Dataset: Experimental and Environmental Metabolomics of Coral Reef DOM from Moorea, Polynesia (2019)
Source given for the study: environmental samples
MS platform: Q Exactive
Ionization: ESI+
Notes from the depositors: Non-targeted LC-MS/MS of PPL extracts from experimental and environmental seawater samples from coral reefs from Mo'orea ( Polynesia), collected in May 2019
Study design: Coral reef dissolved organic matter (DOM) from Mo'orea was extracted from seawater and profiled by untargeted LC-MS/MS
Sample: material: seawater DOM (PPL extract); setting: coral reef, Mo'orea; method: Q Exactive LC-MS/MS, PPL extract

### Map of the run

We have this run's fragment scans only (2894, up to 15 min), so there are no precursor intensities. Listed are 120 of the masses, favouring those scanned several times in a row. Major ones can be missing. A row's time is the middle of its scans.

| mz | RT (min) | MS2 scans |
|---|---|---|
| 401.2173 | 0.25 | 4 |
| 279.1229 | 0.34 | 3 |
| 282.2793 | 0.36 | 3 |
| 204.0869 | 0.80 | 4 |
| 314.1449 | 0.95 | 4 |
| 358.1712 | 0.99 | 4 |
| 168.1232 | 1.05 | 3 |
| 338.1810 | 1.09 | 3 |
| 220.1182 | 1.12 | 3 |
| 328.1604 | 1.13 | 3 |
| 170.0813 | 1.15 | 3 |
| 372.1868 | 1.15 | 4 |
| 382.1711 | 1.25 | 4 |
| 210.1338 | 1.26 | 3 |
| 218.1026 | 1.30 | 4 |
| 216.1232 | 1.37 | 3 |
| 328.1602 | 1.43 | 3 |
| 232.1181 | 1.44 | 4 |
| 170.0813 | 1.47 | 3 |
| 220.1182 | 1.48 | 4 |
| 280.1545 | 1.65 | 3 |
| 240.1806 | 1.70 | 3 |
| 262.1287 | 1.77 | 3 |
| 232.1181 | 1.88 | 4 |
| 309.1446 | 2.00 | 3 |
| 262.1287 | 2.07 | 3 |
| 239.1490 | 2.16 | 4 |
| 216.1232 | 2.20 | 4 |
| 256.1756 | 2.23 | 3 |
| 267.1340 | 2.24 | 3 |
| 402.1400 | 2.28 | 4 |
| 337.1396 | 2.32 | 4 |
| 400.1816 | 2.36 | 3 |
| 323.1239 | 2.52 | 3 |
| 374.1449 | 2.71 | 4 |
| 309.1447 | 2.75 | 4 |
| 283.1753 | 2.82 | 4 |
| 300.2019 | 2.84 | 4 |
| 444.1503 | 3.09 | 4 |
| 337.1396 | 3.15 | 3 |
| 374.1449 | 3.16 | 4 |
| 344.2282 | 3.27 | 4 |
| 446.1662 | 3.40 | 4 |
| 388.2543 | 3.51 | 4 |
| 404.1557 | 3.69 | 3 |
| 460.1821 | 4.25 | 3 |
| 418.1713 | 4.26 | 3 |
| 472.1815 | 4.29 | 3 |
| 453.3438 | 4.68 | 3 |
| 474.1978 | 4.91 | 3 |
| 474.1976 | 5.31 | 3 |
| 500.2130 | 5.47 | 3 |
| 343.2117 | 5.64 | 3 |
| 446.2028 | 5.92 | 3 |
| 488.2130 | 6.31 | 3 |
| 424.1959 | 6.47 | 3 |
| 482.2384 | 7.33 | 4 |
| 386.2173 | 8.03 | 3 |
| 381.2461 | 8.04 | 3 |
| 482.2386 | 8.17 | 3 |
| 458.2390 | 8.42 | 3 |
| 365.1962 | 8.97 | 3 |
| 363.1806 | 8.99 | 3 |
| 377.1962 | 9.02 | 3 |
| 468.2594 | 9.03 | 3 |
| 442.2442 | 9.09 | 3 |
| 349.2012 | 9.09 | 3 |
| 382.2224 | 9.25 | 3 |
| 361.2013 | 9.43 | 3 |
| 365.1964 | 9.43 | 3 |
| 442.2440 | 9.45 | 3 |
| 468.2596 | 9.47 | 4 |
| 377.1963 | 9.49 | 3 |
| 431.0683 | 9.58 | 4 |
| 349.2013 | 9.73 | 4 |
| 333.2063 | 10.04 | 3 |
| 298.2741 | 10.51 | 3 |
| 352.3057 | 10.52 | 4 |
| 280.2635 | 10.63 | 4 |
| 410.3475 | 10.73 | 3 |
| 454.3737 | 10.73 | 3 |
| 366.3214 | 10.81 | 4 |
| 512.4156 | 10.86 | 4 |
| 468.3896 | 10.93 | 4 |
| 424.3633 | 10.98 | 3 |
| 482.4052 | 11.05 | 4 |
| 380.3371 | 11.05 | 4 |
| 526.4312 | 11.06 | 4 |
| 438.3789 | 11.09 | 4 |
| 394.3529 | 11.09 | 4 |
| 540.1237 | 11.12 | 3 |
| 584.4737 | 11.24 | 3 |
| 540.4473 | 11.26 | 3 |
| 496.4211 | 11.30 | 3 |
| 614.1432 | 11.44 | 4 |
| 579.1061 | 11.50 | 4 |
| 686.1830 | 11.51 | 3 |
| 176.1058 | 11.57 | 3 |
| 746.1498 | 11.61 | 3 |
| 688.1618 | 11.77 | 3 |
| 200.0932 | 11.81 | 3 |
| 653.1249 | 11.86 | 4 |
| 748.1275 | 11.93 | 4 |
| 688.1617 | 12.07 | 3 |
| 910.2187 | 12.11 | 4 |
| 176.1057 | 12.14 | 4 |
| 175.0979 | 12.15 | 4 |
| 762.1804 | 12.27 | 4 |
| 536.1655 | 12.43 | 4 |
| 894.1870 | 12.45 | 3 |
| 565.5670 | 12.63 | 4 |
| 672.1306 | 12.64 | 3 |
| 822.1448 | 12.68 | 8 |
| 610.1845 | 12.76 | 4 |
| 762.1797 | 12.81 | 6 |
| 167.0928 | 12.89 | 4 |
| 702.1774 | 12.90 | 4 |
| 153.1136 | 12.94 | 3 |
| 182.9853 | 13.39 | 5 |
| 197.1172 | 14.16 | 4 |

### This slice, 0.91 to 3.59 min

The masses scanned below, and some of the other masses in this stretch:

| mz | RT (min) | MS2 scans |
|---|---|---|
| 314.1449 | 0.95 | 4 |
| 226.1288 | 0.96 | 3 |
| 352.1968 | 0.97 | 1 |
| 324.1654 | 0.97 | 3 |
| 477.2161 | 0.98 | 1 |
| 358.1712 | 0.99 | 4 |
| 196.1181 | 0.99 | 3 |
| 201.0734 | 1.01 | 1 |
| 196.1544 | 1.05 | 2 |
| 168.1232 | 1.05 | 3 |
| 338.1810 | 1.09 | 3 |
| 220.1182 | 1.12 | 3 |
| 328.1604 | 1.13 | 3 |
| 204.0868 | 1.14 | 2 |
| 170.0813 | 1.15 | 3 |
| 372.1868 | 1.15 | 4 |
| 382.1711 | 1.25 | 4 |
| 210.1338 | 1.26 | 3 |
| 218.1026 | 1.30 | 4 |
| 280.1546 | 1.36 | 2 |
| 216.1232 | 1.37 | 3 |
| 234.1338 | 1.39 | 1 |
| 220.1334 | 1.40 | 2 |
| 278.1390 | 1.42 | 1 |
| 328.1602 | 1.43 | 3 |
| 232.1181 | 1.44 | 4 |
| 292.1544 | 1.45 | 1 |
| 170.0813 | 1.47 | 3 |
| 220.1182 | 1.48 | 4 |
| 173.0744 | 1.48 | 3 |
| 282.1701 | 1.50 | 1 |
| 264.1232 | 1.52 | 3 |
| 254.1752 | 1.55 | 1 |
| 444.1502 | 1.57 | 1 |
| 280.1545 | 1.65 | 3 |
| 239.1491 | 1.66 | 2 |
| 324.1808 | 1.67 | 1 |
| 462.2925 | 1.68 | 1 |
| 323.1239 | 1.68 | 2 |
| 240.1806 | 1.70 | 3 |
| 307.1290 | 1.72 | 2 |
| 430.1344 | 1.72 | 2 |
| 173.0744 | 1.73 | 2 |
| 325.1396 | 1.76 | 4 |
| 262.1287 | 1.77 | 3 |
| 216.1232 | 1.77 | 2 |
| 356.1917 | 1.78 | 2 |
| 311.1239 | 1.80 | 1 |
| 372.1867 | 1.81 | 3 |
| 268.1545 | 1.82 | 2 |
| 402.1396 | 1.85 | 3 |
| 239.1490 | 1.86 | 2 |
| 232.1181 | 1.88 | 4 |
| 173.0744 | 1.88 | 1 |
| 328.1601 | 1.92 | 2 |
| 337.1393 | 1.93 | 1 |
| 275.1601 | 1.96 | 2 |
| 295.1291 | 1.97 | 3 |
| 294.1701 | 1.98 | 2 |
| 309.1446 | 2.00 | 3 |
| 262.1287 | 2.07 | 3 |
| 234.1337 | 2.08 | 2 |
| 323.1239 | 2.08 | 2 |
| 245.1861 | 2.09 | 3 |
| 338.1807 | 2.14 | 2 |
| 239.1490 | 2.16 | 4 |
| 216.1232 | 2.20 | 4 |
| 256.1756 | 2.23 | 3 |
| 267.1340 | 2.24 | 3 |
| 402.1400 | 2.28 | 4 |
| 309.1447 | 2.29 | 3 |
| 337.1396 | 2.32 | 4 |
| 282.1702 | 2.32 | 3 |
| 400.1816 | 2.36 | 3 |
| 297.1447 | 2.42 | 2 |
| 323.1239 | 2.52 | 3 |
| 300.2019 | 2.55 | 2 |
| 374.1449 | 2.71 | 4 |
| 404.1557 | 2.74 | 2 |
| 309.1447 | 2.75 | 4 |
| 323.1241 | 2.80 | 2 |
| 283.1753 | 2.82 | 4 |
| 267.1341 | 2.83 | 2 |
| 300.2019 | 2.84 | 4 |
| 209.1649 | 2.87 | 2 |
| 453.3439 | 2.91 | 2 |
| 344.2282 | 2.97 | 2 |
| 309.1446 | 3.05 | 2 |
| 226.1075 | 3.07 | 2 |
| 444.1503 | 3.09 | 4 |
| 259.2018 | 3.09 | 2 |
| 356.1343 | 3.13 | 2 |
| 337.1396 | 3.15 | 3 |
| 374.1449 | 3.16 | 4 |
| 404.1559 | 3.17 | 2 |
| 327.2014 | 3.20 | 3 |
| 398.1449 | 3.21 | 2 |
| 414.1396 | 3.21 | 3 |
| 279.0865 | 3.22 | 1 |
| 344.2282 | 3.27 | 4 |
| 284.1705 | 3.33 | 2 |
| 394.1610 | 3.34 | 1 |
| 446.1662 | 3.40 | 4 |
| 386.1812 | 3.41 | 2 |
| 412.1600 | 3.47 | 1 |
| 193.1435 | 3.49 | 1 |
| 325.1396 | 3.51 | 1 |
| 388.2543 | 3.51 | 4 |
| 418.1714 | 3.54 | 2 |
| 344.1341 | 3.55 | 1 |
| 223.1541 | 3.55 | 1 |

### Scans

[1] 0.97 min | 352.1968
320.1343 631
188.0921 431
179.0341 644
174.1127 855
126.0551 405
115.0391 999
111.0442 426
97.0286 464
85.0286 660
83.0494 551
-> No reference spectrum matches. Candidate ion formulas, none certain: C15H30NO8+ 0.63. If C15H30NO8+: peaks explained: 188.0921 C8H14NO4+, 179.0341 C9H7O4+, 174.1127 C8H16NO3+, 115.0391 C5H7O3+, 111.0442 C6H7O2+, 97.0286 C5H5O2+, 85.0286 C4H5O2+, 83.0494 C5H7O+.

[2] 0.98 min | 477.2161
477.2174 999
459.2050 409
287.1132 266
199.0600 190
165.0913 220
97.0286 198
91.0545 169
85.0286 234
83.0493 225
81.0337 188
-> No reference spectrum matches. Candidate ion formulas, none certain: C22H37O9S+ 0.26; C23H33N4O5S+ 0.09. Neutral losses: H2O to 459.2050. Low-mass fragments fit 165.0913 C10H13O2+, 97.0286 C5H5O2+, 91.0545 C7H7+, 85.0286 C4H5O2+, 83.0493 C5H7O+, 81.0337 C5H5O+.

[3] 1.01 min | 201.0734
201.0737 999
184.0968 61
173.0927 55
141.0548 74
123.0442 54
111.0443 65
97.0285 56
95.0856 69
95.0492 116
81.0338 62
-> Likely formula C7H14O5 ([M+Na]+, ion C7H14NaO5+). This scan alone may not settle the call. (p = 0.73).
Peaks: 201.0737 = C7H14NaO5+ precursor | 141.0548 = C7H9O3+ | 123.0442 = C7H7O2+ | 111.0443 = C6H7O2+ | 97.0285 = C5H5O2+ | 95.0492 = C6H7O+ | 81.0338 = C5H5O+

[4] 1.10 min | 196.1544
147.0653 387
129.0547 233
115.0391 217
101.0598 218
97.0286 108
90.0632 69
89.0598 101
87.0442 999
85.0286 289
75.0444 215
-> Likely formula C8H18O4 ([M+NH4]+, ion C8H22NO4+). (p = 0.85).
Peaks: 101.0598 = C5H9O2+ | 89.0598 = C4H9O2+ | 87.0442 = C4H7O2+ | 85.0286 = C4H5O2+ | 75.0444 = C3H7O2+

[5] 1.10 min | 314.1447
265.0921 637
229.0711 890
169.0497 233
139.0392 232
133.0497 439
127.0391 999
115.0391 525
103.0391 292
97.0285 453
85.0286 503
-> Tentatively COC(=O)C1(OC)CC(O)C(O)C(C(O)C(O)CO)O1 or a related isomer (C11H20O9, [M+NH4]+). (p = 0.50). Class: Organooxygen compounds.
Peaks: 265.0921 = C10H17O8+ | 229.0711 = C10H13O6+ | 169.0497 = C8H9O4+ | 139.0392 = C7H7O3+ | 133.0497 = C5H9O4+ | 127.0391 = C6H7O3+ | 115.0391 = C5H7O3+ | 103.0391 = C4H7O3+ | 97.0285 = C5H5O2+ | 85.0286 = C4H5O2+
Chance of each structure for C11H20O9 [M+NH4]+: COC(=O)C1(OC)CC(O)C(O)C(C(O)C(O)CO)O1, p=0.20 | something else, p=0.80

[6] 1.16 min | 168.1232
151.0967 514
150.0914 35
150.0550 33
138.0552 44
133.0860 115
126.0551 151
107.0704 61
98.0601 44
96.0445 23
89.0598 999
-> Likely Triethylene glycol, OCCOCCOCCO (C6H14O4, [M+NH4]+). (p = 0.81). Class: Organooxygen compounds.
Peaks: 151.0967 = C6H15O4+ (NH3 lost) | 133.0860 = C6H13O3+ (H2O + NH3 lost) | 107.0704 = C4H11O3+ (*OCCOCCO) | 89.0598 = C4H9O2+ (*CCOCCO)
Chance of each structure for C6H14O4 [M+NH4]+: Triethylene glycol, OCCOCCOCCO, p=0.81 | something else, p=0.19

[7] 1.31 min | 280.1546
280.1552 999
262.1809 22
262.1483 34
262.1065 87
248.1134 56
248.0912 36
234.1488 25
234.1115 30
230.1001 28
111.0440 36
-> Ion formula probably C15H22NO4+. (p = 0.85).
Peaks: 280.1552 = C15H22NO4+ precursor | 234.1488 = C14H20NO2+ (CH2O2 lost) | 111.0440 = C6H7O2+

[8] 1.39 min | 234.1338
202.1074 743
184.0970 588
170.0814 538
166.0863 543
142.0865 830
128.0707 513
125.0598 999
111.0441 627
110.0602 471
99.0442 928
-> Tentatively N-(4-hydroxy-2,5-dimethoxy-6-methyloxan-3-yl)acetamide, COC1OC(C)C(OC)C(O)C1NC(C)=O or a related isomer (C10H19NO5, [M+H]+). (p = 0.50). Class: Organooxygen compounds.
Peaks: 202.1074 = C9H16NO4+ (CH4O lost) | 184.0970 = C9H14NO3+ | 170.0814 = C8H12NO3+ | 166.0863 = C9H12NO2+ | 142.0865 = C7H12NO2+ (C3H8O3 lost) | 128.0707 = C6H10NO2+ | 125.0598 = C7H9O2+ | 111.0441 = C6H7O2+ | 110.0602 = C6H8NO+ | 99.0442 = C5H7O2+

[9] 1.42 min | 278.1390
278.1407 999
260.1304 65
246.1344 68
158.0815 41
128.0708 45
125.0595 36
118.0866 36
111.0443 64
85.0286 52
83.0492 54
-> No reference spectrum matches. Formula: undetermined. Low-mass fragments fit 158.0815 C7H12NO3+, 128.0708 C6H10NO2+, 125.0595 C7H9O2+, 118.0866 C5H12NO2+, 111.0443 C6H7O2+, 85.0286 C4H5O2+, 83.0492 C5H7O+.

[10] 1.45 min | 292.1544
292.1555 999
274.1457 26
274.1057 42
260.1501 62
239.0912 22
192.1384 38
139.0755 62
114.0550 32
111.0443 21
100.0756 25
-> Likely formula C16H21NO4 ([M+H]+, ion C16H22NO4+). (p = 0.70).
Peaks: 292.1555 = C16H22NO4+ precursor | 192.1384 = C12H18NO+ | 139.0755 = C8H11O2+ | 114.0550 = C5H8NO2+ | 111.0443 = C6H7O2+ | 100.0756 = C5H10NO+
Chance of each structure for C16H21NO4 [M+H]+: 4-cyano-4-(3,4-dimethoxyphenyl)-5-methylhexanoic acid, COc1ccc(C(C#N)(CCC(=O)O)C(C)C)cc1OC, p=0.11 | 1-[3-(3-ethoxyphenoxy)propanoyl]piperidin-4-one, CCOc1cccc(OCCC(=O)N2CCC(=O)CC2)c1, p=0.03 | something else, p=0.86

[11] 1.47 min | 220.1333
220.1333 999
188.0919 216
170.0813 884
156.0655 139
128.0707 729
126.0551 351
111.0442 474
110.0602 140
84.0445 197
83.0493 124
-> Likely formula C13H17NO2 ([M+H]+, ion C13H18NO2+). (p = 0.80).
Peaks: 220.1333 = C13H18NO2+ precursor | 128.0707 = C6H10NO2+ (C7H8 lost) | 126.0551 = C6H8NO2+ (C7H10 lost) | 111.0442 = C6H7O2+ | 110.0602 = C6H8NO+ | 84.0445 = C4H6NO+ | 83.0493 = C5H7O+

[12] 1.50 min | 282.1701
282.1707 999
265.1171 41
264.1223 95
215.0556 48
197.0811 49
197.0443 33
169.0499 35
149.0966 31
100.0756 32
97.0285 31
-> Likely formula C15H23NO4 ([M+H]+, ion C15H24NO4+). This scan alone may not settle the call. (p = 0.76).
Peaks: 282.1707 = C15H24NO4+ precursor | 197.0811 = C10H13O4+ (C5H11N lost) | 169.0499 = C8H9O4+ | 149.0966 = C10H13O+ | 100.0756 = C5H10NO+ | 97.0285 = C5H5O2+
Chance of each structure for C15H23NO4 [M+H]+: ethyl 4-[bis(2-hydroxypropyl)amino]benzoate, CCOC(=O)c1ccc(N(CC(C)O)CC(C)O)cc1, p=0.21 | 11-azaartemisinin, CC1CCC2C(C)C(O)=NC3OC4(C)CCC1C32OO4, p=0.04 | something else, p=0.75

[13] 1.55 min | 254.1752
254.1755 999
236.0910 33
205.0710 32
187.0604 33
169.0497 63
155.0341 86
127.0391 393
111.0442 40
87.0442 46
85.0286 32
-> Ion formula probably C14H24NO3+. (p = 0.65).
Peaks: 254.1755 = C14H24NO3+ precursor | 127.0391 = C6H7O3+ | 111.0442 = C6H7O2+ | 87.0442 = C4H7O2+ | 85.0286 = C4H5O2+

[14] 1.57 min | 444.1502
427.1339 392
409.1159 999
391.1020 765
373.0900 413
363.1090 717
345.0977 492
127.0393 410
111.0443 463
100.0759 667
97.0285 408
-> Ion formula C19H26NO11+; adduct and structure open. (p = 1.00).
Peaks: 391.1020 = C19H19O9+ (2 H2O + NH3 lost) | 363.1090 = C18H19O8+ | 345.0977 = C18H17O7+ | 127.0393 = C6H7O3+ | 111.0443 = C6H7O2+ | 97.0285 = C5H5O2+

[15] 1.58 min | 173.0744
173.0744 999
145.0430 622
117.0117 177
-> Likely formula C7H12N2OS ([M+H]+, ion C7H13N2OS+). (p = 0.95).
Peaks: 173.0744 = C7H13N2OS+ precursor | 145.0430 = C5H9N2OS+ (C2H4 lost) | 117.0117 = C3H5N2OS+ (C4H8 lost)

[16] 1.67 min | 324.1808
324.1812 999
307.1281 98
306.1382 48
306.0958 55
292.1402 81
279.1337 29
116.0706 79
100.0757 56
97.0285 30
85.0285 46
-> Ion formula probably C17H26NO5+. This scan alone may not settle the call. (p = 0.83).
Peaks: 324.1812 = C17H26NO5+ precursor | 116.0706 = C5H10NO2+ | 100.0757 = C5H10NO+ | 97.0285 = C5H5O2+ | 85.0285 = C4H5O2+

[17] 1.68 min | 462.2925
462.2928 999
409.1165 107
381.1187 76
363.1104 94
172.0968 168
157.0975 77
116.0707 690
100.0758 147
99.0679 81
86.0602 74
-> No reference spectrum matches. Formula: undetermined. Low-mass fragments fit 172.0968 C8H14NO3+, 157.0975 C7H13N2O2+, 116.0707 C5H10NO2+, 100.0758 C5H10NO+, 86.0602 C4H8NO+.

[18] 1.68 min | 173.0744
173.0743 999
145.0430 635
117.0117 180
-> Likely formula C7H12N2OS ([M+H]+, ion C7H13N2OS+). (p = 0.95).
Peaks: 173.0743 = C7H13N2OS+ precursor | 145.0430 = C5H9N2OS+ (C2H4 lost) | 117.0117 = C3H5N2OS+ (C4H8 lost)

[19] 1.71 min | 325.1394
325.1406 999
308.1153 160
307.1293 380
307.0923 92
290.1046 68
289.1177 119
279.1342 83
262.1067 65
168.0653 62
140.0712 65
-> Likely formula C15H20N2O6 ([M+H]+, ion C15H21N2O6+). (p = 0.88).
Peaks: 325.1406 = C15H21N2O6+ precursor | 307.1293 = C15H19N2O5+ (H2O lost) | 289.1177 = C15H17N2O4+ (2 H2O lost) | 279.1342 = C14H19N2O4+ (CH2O2 lost) | 262.1067 = C14H16NO4+ (CH5NO2 lost) | 168.0653 = C8H10NO3+ | 140.0712 = C7H10NO2+

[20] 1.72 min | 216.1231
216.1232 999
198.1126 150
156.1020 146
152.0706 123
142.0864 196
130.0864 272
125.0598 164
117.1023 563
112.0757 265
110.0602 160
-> Likely formula C10H17NO4 ([M+H]+, ion C10H18NO4+). (p = 0.85).
Peaks: 216.1232 = C10H18NO4+ precursor | 198.1126 = C10H16NO3+ (H2O lost) | 156.1020 = C8H14NO2+ (C2H4O2 lost) | 152.0706 = C8H10NO2+ | 142.0864 = C7H12NO2+ (C3H6O2 lost) | 130.0864 = C6H12NO2+ (C4H6O2 lost) | 125.0598 = C7H9O2+ (C3H9NO2 lost) | 112.0757 = C6H10NO+ | 110.0602 = C6H8NO+

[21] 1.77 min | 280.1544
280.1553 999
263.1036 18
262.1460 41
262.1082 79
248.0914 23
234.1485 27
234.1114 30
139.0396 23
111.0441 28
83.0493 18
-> Ion formula probably C15H22NO4+. (p = 0.85).
Peaks: 280.1553 = C15H22NO4+ precursor | 234.1485 = C14H20NO2+ (CH2O2 lost) | 139.0396 = C7H7O3+ | 111.0441 = C6H7O2+ | 83.0493 = C5H7O+

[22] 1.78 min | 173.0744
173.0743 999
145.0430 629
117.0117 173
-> Likely formula C7H12N2OS ([M+H]+, ion C7H13N2OS+). (p = 0.95).
Peaks: 173.0743 = C7H13N2OS+ precursor | 145.0430 = C5H9N2OS+ (C2H4 lost) | 117.0117 = C3H5N2OS+ (C4H8 lost)

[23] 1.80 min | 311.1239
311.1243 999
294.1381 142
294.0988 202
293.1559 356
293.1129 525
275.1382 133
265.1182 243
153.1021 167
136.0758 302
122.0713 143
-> Likely formula C14H18N2O6 ([M+H]+, ion C14H19N2O6+). (p = 0.72).
Peaks: 311.1243 = C14H19N2O6+ precursor | 293.1129 = C14H17N2O5+ (H2O lost) | 265.1182 = C13H17N2O4+ (CH2O2 lost) | 153.1021 = C8H13N2O+ | 136.0758 = C8H10NO+

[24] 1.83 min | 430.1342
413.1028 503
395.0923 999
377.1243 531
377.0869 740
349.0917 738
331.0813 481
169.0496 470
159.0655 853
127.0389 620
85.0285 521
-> Likely formula C18H20O11 ([M+NH4]+, ion C18H24NO11+). (p = 0.96).
Peaks: 377.0869 = C18H17O9+ (2 H2O + NH3 lost) | 349.0917 = C17H17O8+ | 331.0813 = C17H15O7+ | 169.0496 = C8H9O4+ | 159.0655 = C7H11O4+ | 127.0389 = C6H7O3+ | 85.0285 = C4H5O2+

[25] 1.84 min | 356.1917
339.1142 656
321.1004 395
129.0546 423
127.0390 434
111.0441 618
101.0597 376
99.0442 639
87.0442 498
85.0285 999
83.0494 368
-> Likely formula C14H26O9 ([M+NH4]+, ion C14H30NO9+). (p = 0.89).
Peaks: 129.0546 = C6H9O3+ | 127.0390 = C6H7O3+ | 111.0441 = C6H7O2+ | 101.0597 = C5H9O2+ | 99.0442 = C5H7O2+ | 87.0442 = C4H7O2+ | 85.0285 = C4H5O2+ | 83.0494 = C5H7O+

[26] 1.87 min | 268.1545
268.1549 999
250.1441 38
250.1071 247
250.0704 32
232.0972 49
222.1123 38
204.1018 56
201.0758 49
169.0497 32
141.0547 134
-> Likely formula C14H21NO4 ([M+H]+, ion C14H22NO4+). (p = 0.79).
Peaks: 268.1549 = C14H22NO4+ precursor | 250.1441 = C14H20NO3+ (H2O lost) | 222.1123 = C12H16NO3+ (C2H6O lost) | 204.1018 = C12H14NO2+ | 169.0497 = C8H9O4+ (C6H13N lost) | 141.0547 = C7H9O3+

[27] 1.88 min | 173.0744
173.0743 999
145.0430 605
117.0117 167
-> Likely formula C7H12N2OS ([M+H]+, ion C7H13N2OS+). (p = 0.95).
Peaks: 173.0743 = C7H13N2OS+ precursor | 145.0430 = C5H9N2OS+ (C2H4 lost) | 117.0117 = C3H5N2OS+ (C4H8 lost)

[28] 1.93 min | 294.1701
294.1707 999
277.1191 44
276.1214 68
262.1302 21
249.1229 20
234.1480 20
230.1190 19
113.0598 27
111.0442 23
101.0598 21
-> Ion formula probably C16H24NO4+. (p = 0.79).
Peaks: 294.1707 = C16H24NO4+ precursor | 113.0598 = C6H9O2+ | 111.0442 = C6H7O2+ | 101.0598 = C5H9O2+

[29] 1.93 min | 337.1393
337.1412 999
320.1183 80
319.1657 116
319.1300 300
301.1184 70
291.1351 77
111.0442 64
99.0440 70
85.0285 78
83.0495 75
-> Ion formula C16H21N2O6+; adduct and structure open. This scan alone may not settle the call. (p = 0.96).
Peaks: 337.1412 = C16H21N2O6+ precursor | 319.1300 = C16H19N2O5+ (H2O lost) | 301.1184 = C16H17N2O4+ (2 H2O lost) | 291.1351 = C15H19N2O4+ (CH2O2 lost) | 111.0442 = C6H7O2+ | 99.0440 = C5H7O2+ | 85.0285 = C4H5O2+ | 83.0495 = C5H7O+

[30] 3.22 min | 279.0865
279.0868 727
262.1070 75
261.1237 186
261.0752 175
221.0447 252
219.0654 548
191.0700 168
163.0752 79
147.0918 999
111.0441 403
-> Ion formula probably C14H15O6+. (p = 0.75).
Peaks: 279.0868 = C14H15O6+ precursor | 261.0752 = C14H13O5+ (H2O lost) | 221.0447 = C11H9O5+ (C3H6O lost) | 219.0654 = C12H11O4+ (C2H4O2 lost) | 191.0700 = C11H11O3+ (C3H4O3 lost) | 163.0752 = C10H11O2+ | 111.0441 = C6H7O2+

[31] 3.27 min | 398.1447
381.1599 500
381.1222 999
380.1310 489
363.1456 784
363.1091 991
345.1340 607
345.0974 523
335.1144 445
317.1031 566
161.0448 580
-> Ion formula C18H24NO9+; adduct and structure open. (p = 0.99).
Peaks: 345.0974 = C18H17O7+ (2 H2O + NH3 lost) | 317.1031 = C17H17O6+ | 161.0448 = C6H9O5+

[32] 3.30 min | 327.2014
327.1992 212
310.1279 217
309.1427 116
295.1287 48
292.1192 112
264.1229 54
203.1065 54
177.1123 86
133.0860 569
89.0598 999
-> Tentatively heptaethylene glycol, OCCOCCOCCOCCOCCOCCOCCO or a related isomer (C14H30O8, [M+H]+). (p = 0.68).
Peaks: 327.1992 = C14H31O8+ precursor | 177.1123 = C8H17O4+ | 133.0860 = C6H13O3+ | 89.0598 = C4H9O2+
Chance of each structure for C14H30O8 [M+H]+: heptaethylene glycol, OCCOCCOCCOCCOCCOCCOCCO, p=0.14 | something else, p=0.86

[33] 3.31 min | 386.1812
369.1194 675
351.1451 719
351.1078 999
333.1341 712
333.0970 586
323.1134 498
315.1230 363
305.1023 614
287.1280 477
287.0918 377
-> Likely formula C18H24O8 ([M+NH4]+, ion C18H28NO8+). (p = 0.98).
Peaks: 351.1451 = C18H23O7+ (H2O + NH3 lost) | 333.1341 = C18H21O6+ (2 H2O + NH3 lost) | 323.1134 = C16H19O7+ | 315.1230 = C18H19O5+ | 305.1023 = C16H17O6+ | 287.1280 = C17H19O4+ | 287.0918 = C16H15O5+

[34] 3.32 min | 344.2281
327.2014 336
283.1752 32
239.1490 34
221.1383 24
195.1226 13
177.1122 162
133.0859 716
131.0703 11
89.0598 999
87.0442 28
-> Appears at about the same time as scan 32, and together they fit one molecule, C14H30O8, as [M+H]+ there and [M+NH4]+ here. Best structure, with high confidence: heptaethylene glycol, OCCOCCOCCOCCOCCOCCOCCO (C14H30O8, [M+NH4]+). (p = 0.96). Class: Organooxygen compounds.
Peaks: 327.2014 = C14H31O8+ (NH3 lost) | 177.1122 = C8H17O4+ (*CCOCCOCCOCCO) | 133.0859 = C6H13O3+ (*CCOCCOCCO) | 89.0598 = C4H9O2+ (*CCOCCO)
Chance of each structure for C14H30O8 [M+NH4]+: heptaethylene glycol, OCCOCCOCCOCCOCCOCCOCCO, p=0.96 | something else, p=0.04

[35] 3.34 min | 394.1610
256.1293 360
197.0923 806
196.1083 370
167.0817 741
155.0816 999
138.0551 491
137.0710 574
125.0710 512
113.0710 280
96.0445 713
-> Ion formula probably C18H24N3O7+. (p = 0.60).
Peaks: 256.1293 = C11H18N3O4+ | 197.0923 = C9H13N2O3+ | 196.1083 = C9H14N3O2+ | 167.0817 = C8H11N2O2+ | 155.0816 = C7H11N2O2+ | 138.0551 = C7H8NO2+ | 137.0710 = C7H9N2O+ | 125.0710 = C6H9N2O+ | 113.0710 = C5H9N2O+ | 96.0445 = C5H6NO+

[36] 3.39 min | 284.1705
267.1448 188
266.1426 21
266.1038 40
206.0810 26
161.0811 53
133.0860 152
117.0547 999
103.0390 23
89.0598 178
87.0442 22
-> [M+NH4]+ of C11H22O7; best candidate, uncertain: COC(=O)COCCOCCOCCOCCO. (p = 0.69). Class: Carboxylic acids and derivatives.
Peaks: 267.1448 = C11H23O7+ (NH3 lost) | 133.0860 = C6H13O3+ | 117.0547 = C5H9O3+ | 89.0598 = C4H9O2+
Chance of each structure for C11H22O7 [M+NH4]+: COC(=O)COCCOCCOCCOCCO, p=0.69 | something else, p=0.31

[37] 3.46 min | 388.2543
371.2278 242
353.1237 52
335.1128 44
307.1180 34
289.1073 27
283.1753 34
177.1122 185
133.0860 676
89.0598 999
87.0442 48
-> Likely Octaethylene glycol, OCCOCCOCCOCCOCCOCCOCCOCCO (C16H34O9, [M+NH4]+). (p = 0.89). Class: Organooxygen compounds.
Peaks: 371.2278 = C16H35O9+ (NH3 lost) | 177.1122 = C8H17O4+ (*CCOCCOCCOCCO) | 133.0860 = C6H13O3+ (*CCOCCOCCO) | 89.0598 = C4H9O2+ (*CCOCCO) | 87.0442 = C4H7O2+
Chance of each structure for C16H34O9 [M+NH4]+: Octaethylene glycol, OCCOCCOCCOCCOCCOCCOCCOCCO, p=0.89 | something else, p=0.11

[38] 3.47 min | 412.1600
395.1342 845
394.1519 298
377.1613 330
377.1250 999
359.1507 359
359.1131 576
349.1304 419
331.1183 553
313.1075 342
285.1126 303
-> Likely formula C19H22O9 ([M+NH4]+, ion C19H26NO9+). (p = 0.93).
Peaks: 395.1342 = C19H23O9+ (NH3 lost) | 359.1131 = C19H19O7+ (2 H2O + NH3 lost) | 331.1183 = C18H19O6+ | 313.1075 = C18H17O5+ | 285.1126 = C17H17O4+

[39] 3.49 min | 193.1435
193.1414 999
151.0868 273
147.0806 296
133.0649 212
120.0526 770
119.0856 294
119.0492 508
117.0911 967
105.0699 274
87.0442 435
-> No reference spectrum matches. Formula: undetermined. Low-mass fragments fit 117.0911 C6H13O2+.

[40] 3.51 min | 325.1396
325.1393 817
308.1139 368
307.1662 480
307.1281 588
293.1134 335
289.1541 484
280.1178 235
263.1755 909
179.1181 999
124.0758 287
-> Likely formula C15H20N2O6 ([M+H]+, ion C15H21N2O6+). This scan alone may not settle the call. (p = 0.90).
Peaks: 325.1393 = C15H21N2O6+ precursor | 308.1139 = C15H18NO6+ (NH3 lost) | 307.1281 = C15H19N2O5+ (H2O lost) | 293.1134 = C14H17N2O5+ (CH4O lost) | 280.1178 = C14H18NO5+ (CH3NO lost) | 179.1181 = C10H15N2O+ | 124.0758 = C7H10NO+

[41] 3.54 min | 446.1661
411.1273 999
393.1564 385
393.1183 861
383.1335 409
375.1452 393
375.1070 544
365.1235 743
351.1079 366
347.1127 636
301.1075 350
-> Likely formula C19H24O11 ([M+NH4]+, ion C19H28NO11+). (p = 0.90).
Peaks: 393.1183 = C19H21O9+ (2 H2O + NH3 lost) | 383.1335 = C18H23O9+ (CH5NO2 lost) | 375.1070 = C19H19O8+ | 365.1235 = C18H21O8+ | 351.1079 = C17H19O8+ | 347.1127 = C18H19O7+ | 301.1075 = C17H17O5+

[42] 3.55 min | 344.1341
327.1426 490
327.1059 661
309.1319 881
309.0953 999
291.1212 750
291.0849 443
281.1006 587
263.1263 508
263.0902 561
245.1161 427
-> Ion formula C15H22NO8+; adduct and structure open. This scan alone may not settle the call.

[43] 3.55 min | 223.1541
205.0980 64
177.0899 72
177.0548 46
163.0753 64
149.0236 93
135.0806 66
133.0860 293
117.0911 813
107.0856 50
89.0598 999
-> [M+H]+ of C10H22O5; best candidate, uncertain: 3,6,9,12-Tetraoxatetradecan-1-ol, CCOCCOCCOCCOCCO. (p = 0.57). Class: Organooxygen compounds.
Peaks: 135.0806 = C9H11O+ | 133.0860 = C6H13O3+ (C4H10O2 lost) | 117.0911 = C6H13O2+ | 107.0856 = C8H11+ | 89.0598 = C4H9O2+
Chance of each structure for C10H22O5 [M+H]+: 3,6,9,12-Tetraoxatetradecan-1-ol, CCOCCOCCOCCOCCO, p=0.57 | something else, p=0.43

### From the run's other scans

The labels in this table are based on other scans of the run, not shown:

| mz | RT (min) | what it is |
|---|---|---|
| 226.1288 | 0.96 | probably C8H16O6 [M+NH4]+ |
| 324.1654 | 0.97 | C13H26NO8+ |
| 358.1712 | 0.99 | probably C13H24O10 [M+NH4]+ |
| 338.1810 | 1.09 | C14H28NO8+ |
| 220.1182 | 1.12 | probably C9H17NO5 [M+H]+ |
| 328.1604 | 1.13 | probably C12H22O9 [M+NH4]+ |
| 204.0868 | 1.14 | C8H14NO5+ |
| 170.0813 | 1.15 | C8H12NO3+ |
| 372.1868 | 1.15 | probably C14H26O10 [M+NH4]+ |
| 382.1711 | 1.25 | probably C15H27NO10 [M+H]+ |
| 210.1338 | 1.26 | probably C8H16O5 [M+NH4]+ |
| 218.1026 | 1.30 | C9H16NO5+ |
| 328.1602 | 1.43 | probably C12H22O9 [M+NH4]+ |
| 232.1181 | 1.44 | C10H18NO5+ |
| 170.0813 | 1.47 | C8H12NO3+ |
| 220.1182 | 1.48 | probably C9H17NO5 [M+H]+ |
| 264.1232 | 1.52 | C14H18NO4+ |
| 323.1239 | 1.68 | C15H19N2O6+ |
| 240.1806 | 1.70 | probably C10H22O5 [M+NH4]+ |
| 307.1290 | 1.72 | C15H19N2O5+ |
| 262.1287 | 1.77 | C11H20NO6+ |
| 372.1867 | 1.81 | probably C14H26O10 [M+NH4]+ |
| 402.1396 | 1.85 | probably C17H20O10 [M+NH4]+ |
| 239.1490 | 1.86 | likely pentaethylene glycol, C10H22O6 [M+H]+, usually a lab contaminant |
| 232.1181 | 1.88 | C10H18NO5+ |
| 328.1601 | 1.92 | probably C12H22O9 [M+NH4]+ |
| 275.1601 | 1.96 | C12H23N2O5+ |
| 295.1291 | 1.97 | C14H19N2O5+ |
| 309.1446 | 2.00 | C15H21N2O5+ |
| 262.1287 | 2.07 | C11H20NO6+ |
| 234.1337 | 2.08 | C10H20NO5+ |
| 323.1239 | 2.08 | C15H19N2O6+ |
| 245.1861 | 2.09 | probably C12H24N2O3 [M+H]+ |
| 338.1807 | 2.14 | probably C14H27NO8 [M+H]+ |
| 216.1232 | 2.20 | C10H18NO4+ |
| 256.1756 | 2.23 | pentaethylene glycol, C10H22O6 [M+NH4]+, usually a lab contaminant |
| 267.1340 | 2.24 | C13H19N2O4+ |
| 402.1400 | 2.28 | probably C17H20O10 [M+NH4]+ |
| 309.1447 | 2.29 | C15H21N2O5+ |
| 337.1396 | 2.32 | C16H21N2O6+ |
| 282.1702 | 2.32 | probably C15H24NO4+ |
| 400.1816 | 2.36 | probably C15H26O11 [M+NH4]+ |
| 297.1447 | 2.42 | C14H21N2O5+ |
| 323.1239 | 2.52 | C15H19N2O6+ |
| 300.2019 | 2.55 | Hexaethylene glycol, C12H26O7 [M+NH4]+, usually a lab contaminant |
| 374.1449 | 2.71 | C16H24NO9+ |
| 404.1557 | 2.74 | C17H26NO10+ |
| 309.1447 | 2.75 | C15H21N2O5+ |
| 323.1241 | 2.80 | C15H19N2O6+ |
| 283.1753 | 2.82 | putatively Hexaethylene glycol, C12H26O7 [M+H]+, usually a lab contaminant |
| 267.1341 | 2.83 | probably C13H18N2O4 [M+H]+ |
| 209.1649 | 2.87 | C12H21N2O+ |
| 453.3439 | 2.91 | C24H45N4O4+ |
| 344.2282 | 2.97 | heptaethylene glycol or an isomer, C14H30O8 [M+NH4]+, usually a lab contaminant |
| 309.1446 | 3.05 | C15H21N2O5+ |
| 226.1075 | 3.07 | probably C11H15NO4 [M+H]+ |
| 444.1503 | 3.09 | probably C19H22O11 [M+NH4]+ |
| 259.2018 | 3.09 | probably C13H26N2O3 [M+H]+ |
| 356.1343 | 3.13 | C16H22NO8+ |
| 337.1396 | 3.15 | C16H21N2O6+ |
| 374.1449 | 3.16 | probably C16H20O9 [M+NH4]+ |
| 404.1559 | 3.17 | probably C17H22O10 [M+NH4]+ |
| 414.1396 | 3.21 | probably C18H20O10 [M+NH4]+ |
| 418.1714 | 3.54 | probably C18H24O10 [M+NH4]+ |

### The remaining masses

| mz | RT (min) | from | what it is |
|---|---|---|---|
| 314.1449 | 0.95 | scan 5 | tentatively COC(=O)C1(OC)CC(O)C(O)C(C(O)C(O)CO)O1 or an isomer, C11H20O9 [M+NH4]+ |
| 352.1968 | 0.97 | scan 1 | unlabelled |
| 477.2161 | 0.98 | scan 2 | unlabelled |
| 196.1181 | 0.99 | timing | probably [M+NH4]+ of the molecule that gives 201.0734 (C7H14O5) |
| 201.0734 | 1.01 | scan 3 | probably C7H14O5 [M+Na]+ |
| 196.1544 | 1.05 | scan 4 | probably C8H18O4 [M+NH4]+ |
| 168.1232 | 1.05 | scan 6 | likely Triethylene glycol, C6H14O4 [M+NH4]+, usually a lab contaminant |
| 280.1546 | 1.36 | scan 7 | tentatively C15H22NO4+ |
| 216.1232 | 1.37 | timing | probably [M+H-H2O]+ of the molecule that gives 234.1338 (C10H19NO5) |
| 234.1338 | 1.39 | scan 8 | tentatively N-(4-hydroxy-2,5-dimethoxy-6-methyloxan-3-yl)acetamide or an isomer, C10H19NO5 [M+H]+ |
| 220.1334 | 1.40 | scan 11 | probably C13H17NO2 [M+H]+ |
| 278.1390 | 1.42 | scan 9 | unlabelled |
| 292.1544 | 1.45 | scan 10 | probably C16H21NO4 [M+H]+ |
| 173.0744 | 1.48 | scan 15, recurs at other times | probably C7H12N2OS [M+H]+ (perhaps background, or a peak's tail) |
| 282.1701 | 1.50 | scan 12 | probably C15H23NO4 [M+H]+ |
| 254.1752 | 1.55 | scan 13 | tentatively C14H24NO3+ |
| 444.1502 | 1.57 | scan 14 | C19H26NO11+ |
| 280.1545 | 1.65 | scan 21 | tentatively C15H22NO4+ |
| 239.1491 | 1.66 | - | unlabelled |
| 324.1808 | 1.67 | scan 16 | tentatively C17H26NO5+ |
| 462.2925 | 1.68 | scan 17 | unlabelled |
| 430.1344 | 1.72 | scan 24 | probably C18H20O11 [M+NH4]+ |
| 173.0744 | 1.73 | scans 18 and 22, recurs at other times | probably C7H12N2OS [M+H]+ (perhaps background, or a peak's tail) |
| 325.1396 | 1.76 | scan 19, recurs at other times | probably C15H20N2O6 [M+H]+ (perhaps background, or a peak's tail) |
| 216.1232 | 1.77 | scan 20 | probably C10H17NO4 [M+H]+ |
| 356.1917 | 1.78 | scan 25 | probably C14H26O9 [M+NH4]+ |
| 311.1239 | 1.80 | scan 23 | probably C14H18N2O6 [M+H]+ |
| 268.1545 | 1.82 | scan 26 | probably C14H21NO4 [M+H]+ |
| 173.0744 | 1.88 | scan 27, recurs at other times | probably C7H12N2OS [M+H]+ (perhaps background, or a peak's tail) |
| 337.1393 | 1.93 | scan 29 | probably C16H21N2O6+ |
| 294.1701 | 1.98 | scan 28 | tentatively C16H24NO4+ |
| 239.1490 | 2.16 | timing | probably [M+H]+ of the molecule that gives 256.1756 (pentaethylene glycol), usually a lab contaminant |
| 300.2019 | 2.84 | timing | probably [M+NH4]+ of the molecule that gives 283.1753 (putatively Hexaethylene glycol), usually a lab contaminant |
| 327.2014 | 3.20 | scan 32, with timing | probably [M+H]+ of the molecule that gives 344.2282 (heptaethylene glycol), usually a lab contaminant |
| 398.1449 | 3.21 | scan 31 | C18H24NO9+ |
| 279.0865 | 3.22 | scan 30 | tentatively C14H15O6+ |
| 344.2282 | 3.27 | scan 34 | heptaethylene glycol, C14H30O8 [M+NH4]+, usually a lab contaminant |
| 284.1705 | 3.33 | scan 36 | tentatively COC(=O)COCCOCCOCCOCCO, C11H22O7 [M+NH4]+, usually a lab contaminant |
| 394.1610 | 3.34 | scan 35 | tentatively C18H24N3O7+ |
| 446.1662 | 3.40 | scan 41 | probably C19H24O11 [M+NH4]+ |
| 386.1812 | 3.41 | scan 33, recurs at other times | probably C18H24O8 [M+NH4]+ (perhaps background, or a peak's tail) |
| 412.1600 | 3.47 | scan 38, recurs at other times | probably C19H22O9 [M+NH4]+ (perhaps background, or a peak's tail) |
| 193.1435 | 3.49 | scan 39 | unlabelled |
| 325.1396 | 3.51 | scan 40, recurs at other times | probably C15H20N2O6 [M+H]+ (perhaps background, or a peak's tail) |
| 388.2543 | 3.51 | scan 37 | likely Octaethylene glycol, C16H34O9 [M+NH4]+, usually a lab contaminant |
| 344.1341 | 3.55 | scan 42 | probably C15H22NO8+ |
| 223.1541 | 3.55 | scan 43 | tentatively 3,6,9,12-Tetraoxatetradecan-1-ol, C10H22O5 [M+H]+, usually a lab contaminant |

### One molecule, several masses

- At 1.01 min, 2 masses probably come from one molecule, C7H14O5: 201.0734 [M+Na]+ and 196.1181 [M+NH4]+.
- At 1.39 min, 2 masses probably come from one molecule, tentatively N-(4-hydroxy-2,5-dimethoxy-6-methyloxan-3-yl)acetamide or an isomer (C10H19NO5): 234.1338 [M+H]+ and 216.1232 [M+H-H2O]+.
- At 2.23 min, 2 masses probably come from one molecule, pentaethylene glycol (C10H22O6), usually a lab contaminant: 256.1756 [M+NH4]+ and 239.1490 [M+H]+.
- At 2.82 min, 2 masses probably come from one molecule, putatively Hexaethylene glycol (C12H26O7), usually a lab contaminant: 283.1753 [M+H]+ and 300.2019 [M+NH4]+.
- At 3.27 min, 2 masses probably come from one molecule, heptaethylene glycol (C14H30O8), usually a lab contaminant: 344.2282 [M+NH4]+ and 327.2014 [M+H]+.